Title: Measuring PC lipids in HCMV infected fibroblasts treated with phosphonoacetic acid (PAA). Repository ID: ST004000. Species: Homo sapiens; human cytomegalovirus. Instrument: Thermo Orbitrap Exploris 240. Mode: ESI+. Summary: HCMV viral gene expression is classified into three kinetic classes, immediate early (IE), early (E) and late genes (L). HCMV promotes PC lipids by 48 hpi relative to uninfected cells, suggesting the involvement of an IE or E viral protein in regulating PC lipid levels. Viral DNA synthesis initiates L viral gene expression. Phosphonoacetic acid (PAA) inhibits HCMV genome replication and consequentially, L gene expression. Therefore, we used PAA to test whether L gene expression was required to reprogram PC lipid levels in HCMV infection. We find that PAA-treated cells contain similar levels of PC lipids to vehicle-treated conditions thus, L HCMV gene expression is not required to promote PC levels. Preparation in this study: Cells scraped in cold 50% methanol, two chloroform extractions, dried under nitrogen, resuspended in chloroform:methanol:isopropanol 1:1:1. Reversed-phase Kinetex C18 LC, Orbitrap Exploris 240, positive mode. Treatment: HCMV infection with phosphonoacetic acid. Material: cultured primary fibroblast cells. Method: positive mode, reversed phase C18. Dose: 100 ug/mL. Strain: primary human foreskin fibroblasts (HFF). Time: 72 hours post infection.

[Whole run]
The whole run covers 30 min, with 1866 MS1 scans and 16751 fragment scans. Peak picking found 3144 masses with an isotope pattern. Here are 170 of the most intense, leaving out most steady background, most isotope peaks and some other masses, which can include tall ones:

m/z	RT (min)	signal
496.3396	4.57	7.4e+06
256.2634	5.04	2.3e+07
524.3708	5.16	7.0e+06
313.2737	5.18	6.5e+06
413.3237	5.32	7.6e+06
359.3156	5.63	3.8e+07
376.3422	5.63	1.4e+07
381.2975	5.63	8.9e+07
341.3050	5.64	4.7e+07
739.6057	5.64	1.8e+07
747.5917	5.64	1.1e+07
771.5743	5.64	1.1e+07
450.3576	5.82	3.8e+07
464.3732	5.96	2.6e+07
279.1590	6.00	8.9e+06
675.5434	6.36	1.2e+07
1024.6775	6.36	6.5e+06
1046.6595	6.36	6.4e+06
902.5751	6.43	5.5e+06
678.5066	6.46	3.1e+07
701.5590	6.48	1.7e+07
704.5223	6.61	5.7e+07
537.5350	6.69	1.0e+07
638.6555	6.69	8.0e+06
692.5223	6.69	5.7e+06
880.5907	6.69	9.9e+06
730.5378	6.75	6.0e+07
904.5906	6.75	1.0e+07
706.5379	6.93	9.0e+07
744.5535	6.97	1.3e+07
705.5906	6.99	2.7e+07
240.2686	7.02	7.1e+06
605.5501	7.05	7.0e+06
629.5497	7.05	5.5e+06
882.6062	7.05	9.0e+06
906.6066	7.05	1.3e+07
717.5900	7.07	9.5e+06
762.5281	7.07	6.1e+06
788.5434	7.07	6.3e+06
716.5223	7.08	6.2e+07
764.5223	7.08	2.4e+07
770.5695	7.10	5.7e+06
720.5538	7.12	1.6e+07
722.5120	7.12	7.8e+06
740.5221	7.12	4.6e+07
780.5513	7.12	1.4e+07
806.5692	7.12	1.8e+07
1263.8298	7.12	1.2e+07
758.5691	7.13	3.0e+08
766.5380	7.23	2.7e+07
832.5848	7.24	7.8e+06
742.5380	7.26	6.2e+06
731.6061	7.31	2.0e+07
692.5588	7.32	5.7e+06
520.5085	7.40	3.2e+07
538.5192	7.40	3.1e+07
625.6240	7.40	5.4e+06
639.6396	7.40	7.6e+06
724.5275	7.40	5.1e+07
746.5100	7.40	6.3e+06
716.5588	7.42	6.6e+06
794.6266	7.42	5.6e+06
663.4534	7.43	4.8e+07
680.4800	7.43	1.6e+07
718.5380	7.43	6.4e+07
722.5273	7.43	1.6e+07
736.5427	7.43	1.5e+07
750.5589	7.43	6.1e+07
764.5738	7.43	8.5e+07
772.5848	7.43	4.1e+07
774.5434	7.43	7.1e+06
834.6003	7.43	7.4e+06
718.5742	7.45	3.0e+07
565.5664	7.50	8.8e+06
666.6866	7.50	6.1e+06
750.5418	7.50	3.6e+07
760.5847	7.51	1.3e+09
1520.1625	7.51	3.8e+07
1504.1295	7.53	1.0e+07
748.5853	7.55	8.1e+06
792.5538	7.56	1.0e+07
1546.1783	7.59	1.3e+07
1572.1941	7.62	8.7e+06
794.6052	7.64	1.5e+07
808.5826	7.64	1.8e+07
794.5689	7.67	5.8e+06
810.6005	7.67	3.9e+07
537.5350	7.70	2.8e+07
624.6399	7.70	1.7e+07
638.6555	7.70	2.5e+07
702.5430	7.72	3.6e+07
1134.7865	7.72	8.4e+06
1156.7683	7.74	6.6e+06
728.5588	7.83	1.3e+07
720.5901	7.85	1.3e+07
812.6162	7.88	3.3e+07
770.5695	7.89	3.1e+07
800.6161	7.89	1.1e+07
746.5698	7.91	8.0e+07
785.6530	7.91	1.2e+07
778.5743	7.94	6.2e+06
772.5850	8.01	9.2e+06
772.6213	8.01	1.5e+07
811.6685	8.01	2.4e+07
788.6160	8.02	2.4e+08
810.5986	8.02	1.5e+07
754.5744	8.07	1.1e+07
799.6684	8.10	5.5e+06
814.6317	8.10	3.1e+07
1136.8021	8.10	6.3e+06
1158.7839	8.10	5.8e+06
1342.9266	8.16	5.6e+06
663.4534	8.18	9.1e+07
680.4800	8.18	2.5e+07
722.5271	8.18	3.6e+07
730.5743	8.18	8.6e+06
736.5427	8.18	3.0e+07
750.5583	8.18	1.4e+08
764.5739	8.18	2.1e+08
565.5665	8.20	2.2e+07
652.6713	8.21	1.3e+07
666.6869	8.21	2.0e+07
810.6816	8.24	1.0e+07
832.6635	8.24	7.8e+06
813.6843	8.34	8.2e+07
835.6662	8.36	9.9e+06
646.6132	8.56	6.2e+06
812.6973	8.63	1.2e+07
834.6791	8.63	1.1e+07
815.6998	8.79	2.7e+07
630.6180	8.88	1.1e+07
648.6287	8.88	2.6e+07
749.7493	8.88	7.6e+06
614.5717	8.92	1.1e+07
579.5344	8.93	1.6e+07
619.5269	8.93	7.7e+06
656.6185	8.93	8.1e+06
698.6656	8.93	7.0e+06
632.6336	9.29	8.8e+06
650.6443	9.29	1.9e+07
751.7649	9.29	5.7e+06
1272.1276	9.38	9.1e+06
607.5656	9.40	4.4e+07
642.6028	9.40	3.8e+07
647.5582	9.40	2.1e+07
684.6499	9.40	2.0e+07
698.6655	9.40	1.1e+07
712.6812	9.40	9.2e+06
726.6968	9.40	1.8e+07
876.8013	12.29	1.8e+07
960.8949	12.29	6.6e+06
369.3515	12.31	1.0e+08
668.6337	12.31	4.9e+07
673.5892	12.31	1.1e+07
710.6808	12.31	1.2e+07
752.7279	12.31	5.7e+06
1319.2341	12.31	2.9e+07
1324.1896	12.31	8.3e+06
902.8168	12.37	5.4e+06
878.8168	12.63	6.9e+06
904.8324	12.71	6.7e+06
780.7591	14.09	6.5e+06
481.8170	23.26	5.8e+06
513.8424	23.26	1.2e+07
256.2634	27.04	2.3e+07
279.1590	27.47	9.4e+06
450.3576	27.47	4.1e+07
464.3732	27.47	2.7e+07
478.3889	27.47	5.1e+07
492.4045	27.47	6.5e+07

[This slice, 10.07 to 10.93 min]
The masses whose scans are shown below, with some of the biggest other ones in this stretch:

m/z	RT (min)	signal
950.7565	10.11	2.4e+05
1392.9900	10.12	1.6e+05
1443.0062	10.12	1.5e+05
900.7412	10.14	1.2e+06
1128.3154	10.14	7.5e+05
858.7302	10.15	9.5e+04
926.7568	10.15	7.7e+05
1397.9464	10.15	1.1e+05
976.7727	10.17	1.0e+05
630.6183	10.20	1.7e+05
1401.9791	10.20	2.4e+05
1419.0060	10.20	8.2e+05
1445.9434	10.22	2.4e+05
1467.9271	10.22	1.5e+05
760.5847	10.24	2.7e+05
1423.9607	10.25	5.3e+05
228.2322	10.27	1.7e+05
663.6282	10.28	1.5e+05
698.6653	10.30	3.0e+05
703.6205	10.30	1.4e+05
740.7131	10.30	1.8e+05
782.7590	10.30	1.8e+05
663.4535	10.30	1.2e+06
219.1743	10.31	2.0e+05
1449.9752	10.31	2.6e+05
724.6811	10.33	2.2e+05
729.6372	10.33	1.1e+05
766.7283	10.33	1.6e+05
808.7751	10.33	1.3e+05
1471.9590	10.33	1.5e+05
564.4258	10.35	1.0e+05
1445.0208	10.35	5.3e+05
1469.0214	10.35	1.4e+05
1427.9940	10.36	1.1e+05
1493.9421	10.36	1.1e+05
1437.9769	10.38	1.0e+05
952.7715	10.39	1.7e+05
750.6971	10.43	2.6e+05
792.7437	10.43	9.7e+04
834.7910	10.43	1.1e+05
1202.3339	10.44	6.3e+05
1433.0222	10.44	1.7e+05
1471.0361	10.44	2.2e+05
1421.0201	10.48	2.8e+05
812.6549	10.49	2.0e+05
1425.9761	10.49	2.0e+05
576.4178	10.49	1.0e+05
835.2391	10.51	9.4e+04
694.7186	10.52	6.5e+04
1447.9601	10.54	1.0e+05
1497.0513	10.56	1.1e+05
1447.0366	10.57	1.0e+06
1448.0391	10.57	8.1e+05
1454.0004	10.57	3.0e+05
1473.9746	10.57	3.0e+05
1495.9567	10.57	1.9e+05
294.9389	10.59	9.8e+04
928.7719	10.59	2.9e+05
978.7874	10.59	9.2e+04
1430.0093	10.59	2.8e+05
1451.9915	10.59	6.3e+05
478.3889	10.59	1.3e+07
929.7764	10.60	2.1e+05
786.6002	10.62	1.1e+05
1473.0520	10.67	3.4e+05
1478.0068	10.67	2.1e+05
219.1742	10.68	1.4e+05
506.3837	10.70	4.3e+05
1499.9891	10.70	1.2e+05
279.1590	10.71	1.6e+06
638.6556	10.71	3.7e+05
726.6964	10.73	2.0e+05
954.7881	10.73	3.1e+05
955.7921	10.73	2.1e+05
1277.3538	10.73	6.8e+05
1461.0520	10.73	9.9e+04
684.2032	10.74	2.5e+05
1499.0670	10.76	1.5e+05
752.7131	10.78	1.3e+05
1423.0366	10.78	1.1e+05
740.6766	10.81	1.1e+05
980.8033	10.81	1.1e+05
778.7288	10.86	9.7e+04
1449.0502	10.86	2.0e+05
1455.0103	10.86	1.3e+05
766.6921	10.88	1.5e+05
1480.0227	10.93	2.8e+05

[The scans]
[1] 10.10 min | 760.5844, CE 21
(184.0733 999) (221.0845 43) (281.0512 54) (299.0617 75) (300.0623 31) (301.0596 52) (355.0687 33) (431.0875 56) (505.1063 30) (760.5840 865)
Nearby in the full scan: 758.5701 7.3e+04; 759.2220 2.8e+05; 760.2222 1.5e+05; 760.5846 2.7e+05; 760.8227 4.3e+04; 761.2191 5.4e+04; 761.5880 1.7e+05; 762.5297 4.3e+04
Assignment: phosphatidylcholine; PC 34:1; C42H82NO8P; [M+H]+.
Peak assignments: 760.5840 C42H83NO8P+ (precursor); 184.0733 C5H15NO4P+

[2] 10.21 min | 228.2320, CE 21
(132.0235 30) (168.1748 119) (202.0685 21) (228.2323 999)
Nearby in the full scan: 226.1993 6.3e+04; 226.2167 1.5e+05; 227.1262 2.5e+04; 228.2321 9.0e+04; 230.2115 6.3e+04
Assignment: The ion is C14H30NO+.
Peak assignments: 228.2323 C14H30NO+ (precursor); 168.1748 C11H22N+ (C3H8O lost)

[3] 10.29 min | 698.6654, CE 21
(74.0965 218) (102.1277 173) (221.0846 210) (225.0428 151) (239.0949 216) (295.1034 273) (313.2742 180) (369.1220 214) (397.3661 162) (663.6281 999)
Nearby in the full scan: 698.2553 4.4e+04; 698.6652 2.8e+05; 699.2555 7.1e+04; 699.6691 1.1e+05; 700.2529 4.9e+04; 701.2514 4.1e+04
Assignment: The ion is C43H88NO5+. Likely class: Glycerolipids.
Peak assignments: 663.6281 C43H83O4+ (H2O + NH3 lost); 313.2742 C19H37O3+

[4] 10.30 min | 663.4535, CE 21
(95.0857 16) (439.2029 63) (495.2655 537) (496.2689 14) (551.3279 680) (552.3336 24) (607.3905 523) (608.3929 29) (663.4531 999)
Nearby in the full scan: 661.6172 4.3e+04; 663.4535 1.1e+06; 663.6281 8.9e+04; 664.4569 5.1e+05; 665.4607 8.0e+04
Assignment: [M+H]+ of C42H63O4P, probably Tris(2,4-di-tert-butylphenyl)phosphate, CC(C)(C)c1ccc(OP(=O)(Oc2ccc(C(C)(C)C)cc2C(C)(C)C)Oc2ccc(C(C)(C)C)cc2C(C)(C)C)c(C(C)(C)C)c1. Likely class: Organic phosphoric acids and derivatives.
Peak assignments: 663.4531 C42H64O4P+ (precursor); 607.3905 C38H56O4P+ (C4H8 lost); 551.3279 C34H48O4P+; 495.2655 C30H40O4P+; 439.2029 C26H32O4P+
Possible structures for C42H63O4P [M+H]+ (probability): Tris(2,4-di-tert-butylphenyl)phosphate, CC(C)(C)c1ccc(OP(=O)(Oc2ccc(C(C)(C)C)cc2C(C)(C)C)Oc2ccc(C(C)(C)C)cc2C(C)(C)C)c(C(C)(C)C)c1, p=81%; something else, p=19%

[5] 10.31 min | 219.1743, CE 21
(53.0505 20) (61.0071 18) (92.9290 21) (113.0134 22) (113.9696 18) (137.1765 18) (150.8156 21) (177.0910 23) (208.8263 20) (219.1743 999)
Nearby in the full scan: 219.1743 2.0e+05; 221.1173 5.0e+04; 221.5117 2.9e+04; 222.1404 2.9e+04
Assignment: Ion formula probably C15H23O+. A better scan would help confirm this.

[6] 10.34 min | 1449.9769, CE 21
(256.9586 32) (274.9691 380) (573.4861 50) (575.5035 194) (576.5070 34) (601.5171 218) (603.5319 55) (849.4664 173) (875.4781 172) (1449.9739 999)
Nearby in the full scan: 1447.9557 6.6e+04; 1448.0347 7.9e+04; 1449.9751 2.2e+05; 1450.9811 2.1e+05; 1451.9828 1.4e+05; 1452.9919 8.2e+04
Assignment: Tentatively the lipid CL 70:5 (C79H144O17P2, [M+Na]+).

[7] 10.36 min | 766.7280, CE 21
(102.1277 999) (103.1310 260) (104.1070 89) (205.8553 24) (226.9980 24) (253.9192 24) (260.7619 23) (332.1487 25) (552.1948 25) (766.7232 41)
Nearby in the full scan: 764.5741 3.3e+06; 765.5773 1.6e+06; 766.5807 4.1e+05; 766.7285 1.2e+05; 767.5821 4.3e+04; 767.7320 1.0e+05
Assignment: Unknown. The spectrum may be mixed.

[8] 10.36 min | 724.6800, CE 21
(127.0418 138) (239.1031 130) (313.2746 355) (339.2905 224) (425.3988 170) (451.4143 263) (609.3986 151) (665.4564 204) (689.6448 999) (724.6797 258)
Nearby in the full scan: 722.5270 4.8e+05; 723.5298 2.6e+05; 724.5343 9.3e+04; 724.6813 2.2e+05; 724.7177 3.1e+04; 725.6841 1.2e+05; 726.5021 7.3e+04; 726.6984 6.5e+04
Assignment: [M+NH4]+ of DG 42:1, C45H86O5 (rule-based lipid annotation).
Peak assignments: 724.6797 C45H90NO5+ (precursor); 689.6448 C45H85O4+ (H2O + NH3 lost); 451.4143 C29H55O3+; 425.3988 C27H53O3+; 313.2746 C19H37O3+

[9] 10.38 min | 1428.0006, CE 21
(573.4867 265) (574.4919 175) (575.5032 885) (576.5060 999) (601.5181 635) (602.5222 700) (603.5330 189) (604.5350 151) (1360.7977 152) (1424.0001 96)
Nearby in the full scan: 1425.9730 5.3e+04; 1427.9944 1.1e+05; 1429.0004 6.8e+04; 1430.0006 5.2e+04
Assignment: Elutes with scan 6, and together they fit one molecule, C79H144O17P2, as [M+Na]+ there and [M+H]+ here. That would make the ion C79H145O17P2+.

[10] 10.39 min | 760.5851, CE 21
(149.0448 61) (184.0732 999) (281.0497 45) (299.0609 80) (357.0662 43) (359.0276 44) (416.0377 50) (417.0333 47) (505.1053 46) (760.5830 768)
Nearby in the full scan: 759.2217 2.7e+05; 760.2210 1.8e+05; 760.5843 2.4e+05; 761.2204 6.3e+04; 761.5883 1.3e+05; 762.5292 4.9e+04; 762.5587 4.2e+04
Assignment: Likely formula C42H82NO8P ([M+H]+, ion C42H83NO8P+). Likely class: Glycerophospholipids.
Peak assignments: 760.5830 C42H83NO8P+ (precursor); 184.0732 C5H15NO4P+; 149.0448 C5H9O5+

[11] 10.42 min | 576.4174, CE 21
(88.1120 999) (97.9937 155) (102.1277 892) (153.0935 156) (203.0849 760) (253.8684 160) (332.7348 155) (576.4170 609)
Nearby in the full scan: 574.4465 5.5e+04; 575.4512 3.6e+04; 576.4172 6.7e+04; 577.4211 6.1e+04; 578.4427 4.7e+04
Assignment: Not annotated.

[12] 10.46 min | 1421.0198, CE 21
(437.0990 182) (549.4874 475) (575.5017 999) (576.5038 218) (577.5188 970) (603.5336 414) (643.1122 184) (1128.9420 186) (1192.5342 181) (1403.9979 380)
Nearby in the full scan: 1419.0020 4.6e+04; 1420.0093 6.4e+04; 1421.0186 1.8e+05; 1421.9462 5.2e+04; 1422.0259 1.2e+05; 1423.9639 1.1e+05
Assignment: Ion formula probably C77H148NO17P2+. Some main peaks are unassigned, so the spectrum may be mixed.

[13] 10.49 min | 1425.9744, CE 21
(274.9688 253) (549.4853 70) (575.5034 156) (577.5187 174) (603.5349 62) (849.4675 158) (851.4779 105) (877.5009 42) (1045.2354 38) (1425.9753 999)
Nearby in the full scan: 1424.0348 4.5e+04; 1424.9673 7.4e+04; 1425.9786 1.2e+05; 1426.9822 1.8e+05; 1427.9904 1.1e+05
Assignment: Ion formula probably C77H144NaO17P2+. This ion alone may not settle the call.

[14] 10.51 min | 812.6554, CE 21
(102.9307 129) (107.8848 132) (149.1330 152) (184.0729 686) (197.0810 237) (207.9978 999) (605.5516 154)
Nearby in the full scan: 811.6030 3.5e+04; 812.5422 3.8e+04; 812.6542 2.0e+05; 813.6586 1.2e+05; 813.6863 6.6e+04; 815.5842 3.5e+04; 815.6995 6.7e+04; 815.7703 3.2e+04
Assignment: Precursor ion composition C47H91NO7P+; no structure assigned.
Peak assignments: 605.5516 C39H73O4+; 197.0810 C10H13O4+; 184.0729 C5H15NO4P+; 149.1330 C11H17+

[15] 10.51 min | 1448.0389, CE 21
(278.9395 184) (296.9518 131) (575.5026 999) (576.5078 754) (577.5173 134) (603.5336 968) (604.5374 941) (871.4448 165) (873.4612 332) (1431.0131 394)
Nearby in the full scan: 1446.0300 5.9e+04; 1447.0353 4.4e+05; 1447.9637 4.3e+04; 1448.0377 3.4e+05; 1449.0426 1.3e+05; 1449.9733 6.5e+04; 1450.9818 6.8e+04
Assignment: The ion is C79H150NO17P2+. What was isolated is the M+1 isotope of that ion.

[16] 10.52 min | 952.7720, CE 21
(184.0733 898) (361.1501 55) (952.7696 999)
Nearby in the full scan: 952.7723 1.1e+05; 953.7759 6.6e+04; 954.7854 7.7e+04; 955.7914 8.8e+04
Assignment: Tentatively the lipid PC 48:3 (C56H106NO8P, [M+H]+). A better scan would help confirm this.
Peak assignments: 952.7696 C56H107NO8P+ (precursor); 184.0733 C5H15NO4P+

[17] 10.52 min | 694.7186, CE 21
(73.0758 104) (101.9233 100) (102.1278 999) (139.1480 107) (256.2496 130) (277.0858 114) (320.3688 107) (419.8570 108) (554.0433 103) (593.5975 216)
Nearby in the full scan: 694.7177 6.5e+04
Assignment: Formula candidates: C44H92N3O2+ 0.13.

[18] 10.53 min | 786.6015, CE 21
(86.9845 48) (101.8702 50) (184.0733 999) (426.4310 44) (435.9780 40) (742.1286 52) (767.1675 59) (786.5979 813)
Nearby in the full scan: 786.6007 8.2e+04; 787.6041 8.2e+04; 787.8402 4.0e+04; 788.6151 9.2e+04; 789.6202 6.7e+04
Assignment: phosphatidylcholine; PC 36:2; C44H84NO8P; [M+H]+.
Peak assignments: 786.5979 C44H85NO8P+ (precursor); 426.4310 C27H56NO2+; 184.0733 C5H15NO4P+

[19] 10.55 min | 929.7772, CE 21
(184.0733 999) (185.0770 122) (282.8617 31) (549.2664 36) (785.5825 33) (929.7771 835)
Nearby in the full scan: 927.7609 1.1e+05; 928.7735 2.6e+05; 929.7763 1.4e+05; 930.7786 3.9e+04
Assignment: Likely the lipid PC 46:1 (C54H106NO8P, [M+H]+). What was isolated is the M+1 isotope of that ion.

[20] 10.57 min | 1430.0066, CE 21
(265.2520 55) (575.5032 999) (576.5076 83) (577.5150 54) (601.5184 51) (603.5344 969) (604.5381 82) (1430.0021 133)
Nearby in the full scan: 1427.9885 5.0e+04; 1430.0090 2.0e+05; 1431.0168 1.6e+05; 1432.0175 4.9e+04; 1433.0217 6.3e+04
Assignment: The ion is C79H147O17P2+. Some main peaks are unassigned, so the spectrum may be mixed.

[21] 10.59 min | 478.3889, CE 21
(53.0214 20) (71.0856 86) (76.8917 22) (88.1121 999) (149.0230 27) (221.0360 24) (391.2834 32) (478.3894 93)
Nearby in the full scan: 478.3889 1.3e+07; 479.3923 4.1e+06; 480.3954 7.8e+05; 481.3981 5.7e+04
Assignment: Ion formula probably C29H52NO4+.
Peak assignments: 478.3894 C29H52NO4+ (precursor); 88.1121 C5H14N+; 71.0856 C5H11+

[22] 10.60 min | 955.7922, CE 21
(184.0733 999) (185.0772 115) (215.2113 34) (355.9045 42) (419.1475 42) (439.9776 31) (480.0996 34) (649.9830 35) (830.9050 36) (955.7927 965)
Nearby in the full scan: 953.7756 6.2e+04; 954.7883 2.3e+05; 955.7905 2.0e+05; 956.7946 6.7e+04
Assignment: Likely formula C56H108NO8P ([M+H]+, ion C56H109NO8P+). What was isolated is the M+1 isotope of that ion.

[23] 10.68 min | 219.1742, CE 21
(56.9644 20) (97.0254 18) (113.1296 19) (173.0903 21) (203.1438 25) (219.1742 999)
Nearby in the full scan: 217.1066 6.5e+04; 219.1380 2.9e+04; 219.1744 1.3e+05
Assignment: Ion formula probably C15H23O+.

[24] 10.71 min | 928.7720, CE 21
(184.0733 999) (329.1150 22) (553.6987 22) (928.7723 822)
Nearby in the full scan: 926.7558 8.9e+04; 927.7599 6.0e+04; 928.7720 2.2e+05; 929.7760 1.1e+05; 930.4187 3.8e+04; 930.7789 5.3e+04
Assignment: Level 3: PC 46:1 | C54H106NO8P | [M+H]+.
Peak assignments: 928.7723 C54H107NO8P+ (precursor); 184.0733 C5H15NO4P+

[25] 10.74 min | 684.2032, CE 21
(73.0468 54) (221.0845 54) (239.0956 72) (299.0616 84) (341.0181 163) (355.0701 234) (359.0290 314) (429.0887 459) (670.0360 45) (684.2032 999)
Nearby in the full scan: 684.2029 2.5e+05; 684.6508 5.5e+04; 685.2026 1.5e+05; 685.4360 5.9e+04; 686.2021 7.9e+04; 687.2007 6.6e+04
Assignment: Reads as siloxane background ion.

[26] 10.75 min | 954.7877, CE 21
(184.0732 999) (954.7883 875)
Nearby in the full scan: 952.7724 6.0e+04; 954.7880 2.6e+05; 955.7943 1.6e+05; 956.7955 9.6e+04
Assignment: Ion formula probably C56H109NO8P+. Likely class: Glycerophospholipids.
Peak assignments: 954.7883 C56H109NO8P+ (precursor); 184.0732 C5H15NO4P+

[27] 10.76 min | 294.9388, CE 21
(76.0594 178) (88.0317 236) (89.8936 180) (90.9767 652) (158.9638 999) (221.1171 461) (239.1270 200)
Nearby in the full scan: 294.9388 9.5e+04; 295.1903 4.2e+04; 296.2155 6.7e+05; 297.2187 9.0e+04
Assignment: Reads as salt cluster ion.

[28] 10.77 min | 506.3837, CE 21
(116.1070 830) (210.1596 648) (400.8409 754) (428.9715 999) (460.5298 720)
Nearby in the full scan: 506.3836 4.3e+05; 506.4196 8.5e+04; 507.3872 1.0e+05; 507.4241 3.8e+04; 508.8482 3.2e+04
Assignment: Ion formula probably C30H52NO5+. A better scan would help confirm this. Some main peaks are unassigned, so the spectrum may be mixed.

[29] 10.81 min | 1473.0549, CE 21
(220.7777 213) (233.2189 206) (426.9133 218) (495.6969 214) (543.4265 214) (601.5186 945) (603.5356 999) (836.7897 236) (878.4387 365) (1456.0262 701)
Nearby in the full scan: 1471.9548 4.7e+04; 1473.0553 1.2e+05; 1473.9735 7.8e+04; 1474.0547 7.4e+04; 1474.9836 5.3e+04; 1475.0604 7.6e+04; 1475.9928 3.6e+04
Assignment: Ion formula probably C81H152NO17P2+. A better scan would help confirm this.

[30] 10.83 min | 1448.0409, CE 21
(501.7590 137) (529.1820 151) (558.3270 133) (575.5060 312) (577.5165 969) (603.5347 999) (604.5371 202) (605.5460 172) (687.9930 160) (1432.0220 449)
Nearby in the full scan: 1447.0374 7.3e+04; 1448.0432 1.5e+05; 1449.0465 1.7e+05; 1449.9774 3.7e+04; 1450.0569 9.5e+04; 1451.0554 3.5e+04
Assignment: The ion is C79H150NO17P2+. What was isolated is the M+1 isotope of that ion.

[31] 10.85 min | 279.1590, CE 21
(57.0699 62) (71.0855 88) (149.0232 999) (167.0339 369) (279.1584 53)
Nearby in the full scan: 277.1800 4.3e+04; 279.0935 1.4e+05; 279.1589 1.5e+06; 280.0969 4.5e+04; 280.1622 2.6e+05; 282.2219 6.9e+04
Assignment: [M+H]+ of C16H22O4; best candidate, uncertain: MEHP, CCCCC(CC)COC(=O)c1ccccc1C(=O)O. Likely class: Benzene and substituted derivatives.
Peak assignments: 279.1584 C16H23O4+ (precursor); 167.0339 C8H7O4+; 149.0232 C8H5O3+; 71.0855 C5H11+; 57.0699 C4H9+
Possible structures for C16H22O4 [M+H]+ (probability): MEHP, CCCCC(CC)COC(=O)c1ccccc1C(=O)O, p=67%; Octyl hydrogen phthalate, CCCCCCCCOC(=O)c1ccccc1C(=O)O, p=4%; something else, p=29%

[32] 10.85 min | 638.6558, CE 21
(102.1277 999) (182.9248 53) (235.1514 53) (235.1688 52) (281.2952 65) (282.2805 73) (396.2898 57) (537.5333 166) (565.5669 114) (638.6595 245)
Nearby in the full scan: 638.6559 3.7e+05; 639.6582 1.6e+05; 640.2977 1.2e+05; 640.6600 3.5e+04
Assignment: Formula candidates: C40H84N3O2+ 0.54. If C40H84N3O2+: fragments: 565.5669 C36H73N2O2+, 281.2952 C18H37N2+, 235.1688 C15H23O2+, 102.1277 C6H16N+.

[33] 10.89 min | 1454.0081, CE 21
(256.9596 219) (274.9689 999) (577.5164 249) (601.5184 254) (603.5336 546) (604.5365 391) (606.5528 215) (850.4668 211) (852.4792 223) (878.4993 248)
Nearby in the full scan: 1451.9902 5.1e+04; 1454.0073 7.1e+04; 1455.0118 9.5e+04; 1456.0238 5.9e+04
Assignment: The ion is C79H148NaO17P2+. This ion alone may not settle the call. Some main peaks are unassigned, so the spectrum may be mixed.

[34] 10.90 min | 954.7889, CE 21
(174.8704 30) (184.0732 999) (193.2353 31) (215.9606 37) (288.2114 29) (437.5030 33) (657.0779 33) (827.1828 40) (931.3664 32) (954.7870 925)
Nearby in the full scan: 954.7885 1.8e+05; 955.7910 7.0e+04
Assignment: Likely formula C56H108NO8P ([M+H]+, ion C56H109NO8P+).
Peak assignments: 954.7870 C56H109NO8P+ (precursor); 184.0732 C5H15NO4P+

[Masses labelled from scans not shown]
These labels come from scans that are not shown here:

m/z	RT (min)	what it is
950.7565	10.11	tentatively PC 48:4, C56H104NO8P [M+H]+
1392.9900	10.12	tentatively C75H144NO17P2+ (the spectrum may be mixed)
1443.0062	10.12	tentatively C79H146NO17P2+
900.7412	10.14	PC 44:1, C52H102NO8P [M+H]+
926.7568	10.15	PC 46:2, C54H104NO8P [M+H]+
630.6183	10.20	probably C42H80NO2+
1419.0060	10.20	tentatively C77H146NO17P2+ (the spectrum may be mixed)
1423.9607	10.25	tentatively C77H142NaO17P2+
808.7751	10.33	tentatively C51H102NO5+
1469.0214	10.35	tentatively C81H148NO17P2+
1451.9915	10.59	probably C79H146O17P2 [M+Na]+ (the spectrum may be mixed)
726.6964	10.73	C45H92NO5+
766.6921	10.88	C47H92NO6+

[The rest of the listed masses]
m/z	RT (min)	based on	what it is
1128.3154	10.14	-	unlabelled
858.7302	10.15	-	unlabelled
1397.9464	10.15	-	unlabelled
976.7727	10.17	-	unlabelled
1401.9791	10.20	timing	probably [M+H]+ of the molecule that gives 1419.0060 (tentatively C77H142O17P2)
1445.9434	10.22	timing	probably [M+2Na-H]+ of the molecule that gives 1419.0060 (tentatively C77H142O17P2)
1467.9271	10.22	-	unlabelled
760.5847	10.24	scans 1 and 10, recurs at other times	PC 34:1, C42H82NO8P [M+H]+ (perhaps background, or a peak's tail)
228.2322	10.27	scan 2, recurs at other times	C14H30NO+ (perhaps background, or a peak's tail)
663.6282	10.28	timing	probably [M+H-H2O]+ of the molecule that gives 698.6653 (C43H84O5)
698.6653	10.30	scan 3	C43H88NO5+, which with 703.6205 and 663.6282 fits [M+NH4]+ of C43H84O5
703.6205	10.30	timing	probably [M+Na]+ of the molecule that gives 698.6653 (C43H84O5)
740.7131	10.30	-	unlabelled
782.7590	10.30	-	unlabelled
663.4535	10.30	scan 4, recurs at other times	likely Tris(2,4-di-tert-butylphenyl)phosphate, C42H63O4P [M+H]+, usually a lab contaminant (perhaps background, or a peak's tail)
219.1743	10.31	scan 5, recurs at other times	tentatively C15H23O+ (perhaps background, or a peak's tail)
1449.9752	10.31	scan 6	tentatively CL 70:5, C79H144O17P2 [M+Na]+
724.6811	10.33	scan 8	DG 42:1, C45H86O5 [M+NH4]+
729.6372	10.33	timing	probably [M+Na]+ of the molecule that gives 724.6811 (DG 42:1)
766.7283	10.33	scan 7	unlabelled
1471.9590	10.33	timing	probably [M+2Na-H]+ of the molecule that gives 1449.9752 (tentatively CL 70:5)
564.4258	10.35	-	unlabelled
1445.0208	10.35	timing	probably [M+NH4]+ of the molecule that gives 1449.9752 (tentatively CL 70:5)
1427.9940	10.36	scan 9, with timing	probably [M+H]+ of the molecule that gives 1449.9752 (tentatively CL 70:5)
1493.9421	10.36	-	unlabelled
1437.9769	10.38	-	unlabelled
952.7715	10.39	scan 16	tentatively PC 48:3, C56H106NO8P [M+H]+
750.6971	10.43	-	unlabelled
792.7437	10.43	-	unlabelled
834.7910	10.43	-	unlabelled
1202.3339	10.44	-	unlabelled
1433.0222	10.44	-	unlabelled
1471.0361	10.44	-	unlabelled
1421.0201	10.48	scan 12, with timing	probably [M+NH4]+ of the molecule that gives 1425.9761 (tentatively C77H144O17P2)
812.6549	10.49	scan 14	C47H91NO7P+
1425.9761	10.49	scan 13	tentatively C77H144NaO17P2+, which with 1421.0201 and 1447.9601 fits [M+Na]+ of C77H144O17P2
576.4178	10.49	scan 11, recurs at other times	unlabelled (perhaps background, or a peak's tail)
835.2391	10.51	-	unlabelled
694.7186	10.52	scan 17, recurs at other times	unlabelled (perhaps background, or a peak's tail)
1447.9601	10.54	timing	probably [M+2Na-H]+ of the molecule that gives 1425.9761 (tentatively C77H144O17P2)
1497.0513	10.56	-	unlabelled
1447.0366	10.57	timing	probably [M+NH4]+ of the molecule that gives 1451.9915 (C79H146O17P2)
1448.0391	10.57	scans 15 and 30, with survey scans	probably an isotope peak of 1447.0366
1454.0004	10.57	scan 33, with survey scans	probably an isotope peak of 1451.9915, and not the ion that its scan alone suggests
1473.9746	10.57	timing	probably [M+2Na-H]+ of the molecule that gives 1451.9915 (C79H146O17P2)
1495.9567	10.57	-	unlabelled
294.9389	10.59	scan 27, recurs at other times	probably a salt cluster ion (perhaps background, or a peak's tail)
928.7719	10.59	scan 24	PC 46:1, C54H106NO8P [M+H]+
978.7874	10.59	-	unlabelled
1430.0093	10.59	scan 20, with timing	probably [M+H]+ of the molecule that gives 1451.9915 (C79H146O17P2)
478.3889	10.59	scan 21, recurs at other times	tentatively C29H52NO4+ (perhaps background, or a peak's tail)
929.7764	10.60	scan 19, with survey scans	probably an isotope peak of 928.7719
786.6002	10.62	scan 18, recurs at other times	PC 36:2, C44H84NO8P [M+H]+ (perhaps background, or a peak's tail)
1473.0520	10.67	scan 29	tentatively C81H152NO17P2+, which with 1478.0068 and 1499.9891 fits [M+NH4]+ of C81H148O17P2
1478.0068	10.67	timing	probably [M+Na]+ of the molecule that gives 1473.0520 (tentatively C81H148O17P2)
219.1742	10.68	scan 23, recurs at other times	tentatively C15H23O+ (perhaps background, or a peak's tail)
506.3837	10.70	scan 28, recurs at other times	tentatively C30H52NO5+ (the spectrum may be mixed) (perhaps background, or a peak's tail)
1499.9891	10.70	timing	probably [M+2Na-H]+ of the molecule that gives 1473.0520 (tentatively C81H148O17P2)
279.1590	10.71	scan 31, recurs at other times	tentatively MEHP, C16H22O4 [M+H]+, usually a lab contaminant (perhaps background, or a peak's tail)
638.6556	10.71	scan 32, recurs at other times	unlabelled (perhaps background, or a peak's tail)
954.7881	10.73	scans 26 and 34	probably C56H108NO8P [M+H]+
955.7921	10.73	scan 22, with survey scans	probably an isotope peak of 954.7881
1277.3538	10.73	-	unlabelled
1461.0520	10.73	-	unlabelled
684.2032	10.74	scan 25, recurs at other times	probably a siloxane background ion (perhaps background, or a peak's tail)
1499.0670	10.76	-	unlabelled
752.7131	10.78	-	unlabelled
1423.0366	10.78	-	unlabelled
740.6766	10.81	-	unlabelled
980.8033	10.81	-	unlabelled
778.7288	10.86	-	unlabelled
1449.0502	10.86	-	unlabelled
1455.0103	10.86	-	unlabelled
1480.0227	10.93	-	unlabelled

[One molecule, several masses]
- At 10.20 min, 3 masses probably come from one molecule, C77H142O17P2: 1419.0060 [M+NH4]+, 1401.9791 [M+H]+ and 1445.9434 [M+2Na-H]+.
- At 10.30 min, 3 masses probably come from one molecule, C43H84O5: 698.6653 [M+NH4]+, 703.6205 [M+Na]+ and 663.6282 [M+H-H2O]+.
- At 10.31 min, 4 masses probably come from one molecule, tentatively CL 70:5 (C79H144O17P2): 1449.9752 [M+Na]+, 1427.9940 [M+H]+, 1445.0208 [M+NH4]+ and 1471.9590 [M+2Na-H]+.
- At 10.33 min, 2 masses probably come from one molecule, DG 42:1 (C45H86O5): 724.6811 [M+NH4]+ and 729.6372 [M+Na]+.
- At 10.49 min, 3 masses probably come from one molecule, C77H144O17P2: 1425.9761 [M+Na]+, 1421.0201 [M+NH4]+ and 1447.9601 [M+2Na-H]+.
- At 10.59 min, 4 masses probably come from one molecule, C79H146O17P2: 1451.9915 [M+Na]+, 1430.0093 [M+H]+, 1447.0366 [M+NH4]+ and 1473.9746 [M+2Na-H]+.
- At 10.67 min, 3 masses probably come from one molecule, C81H148O17P2: 1473.0520 [M+NH4]+, 1478.0068 [M+Na]+ and 1499.9891 [M+2Na-H]+.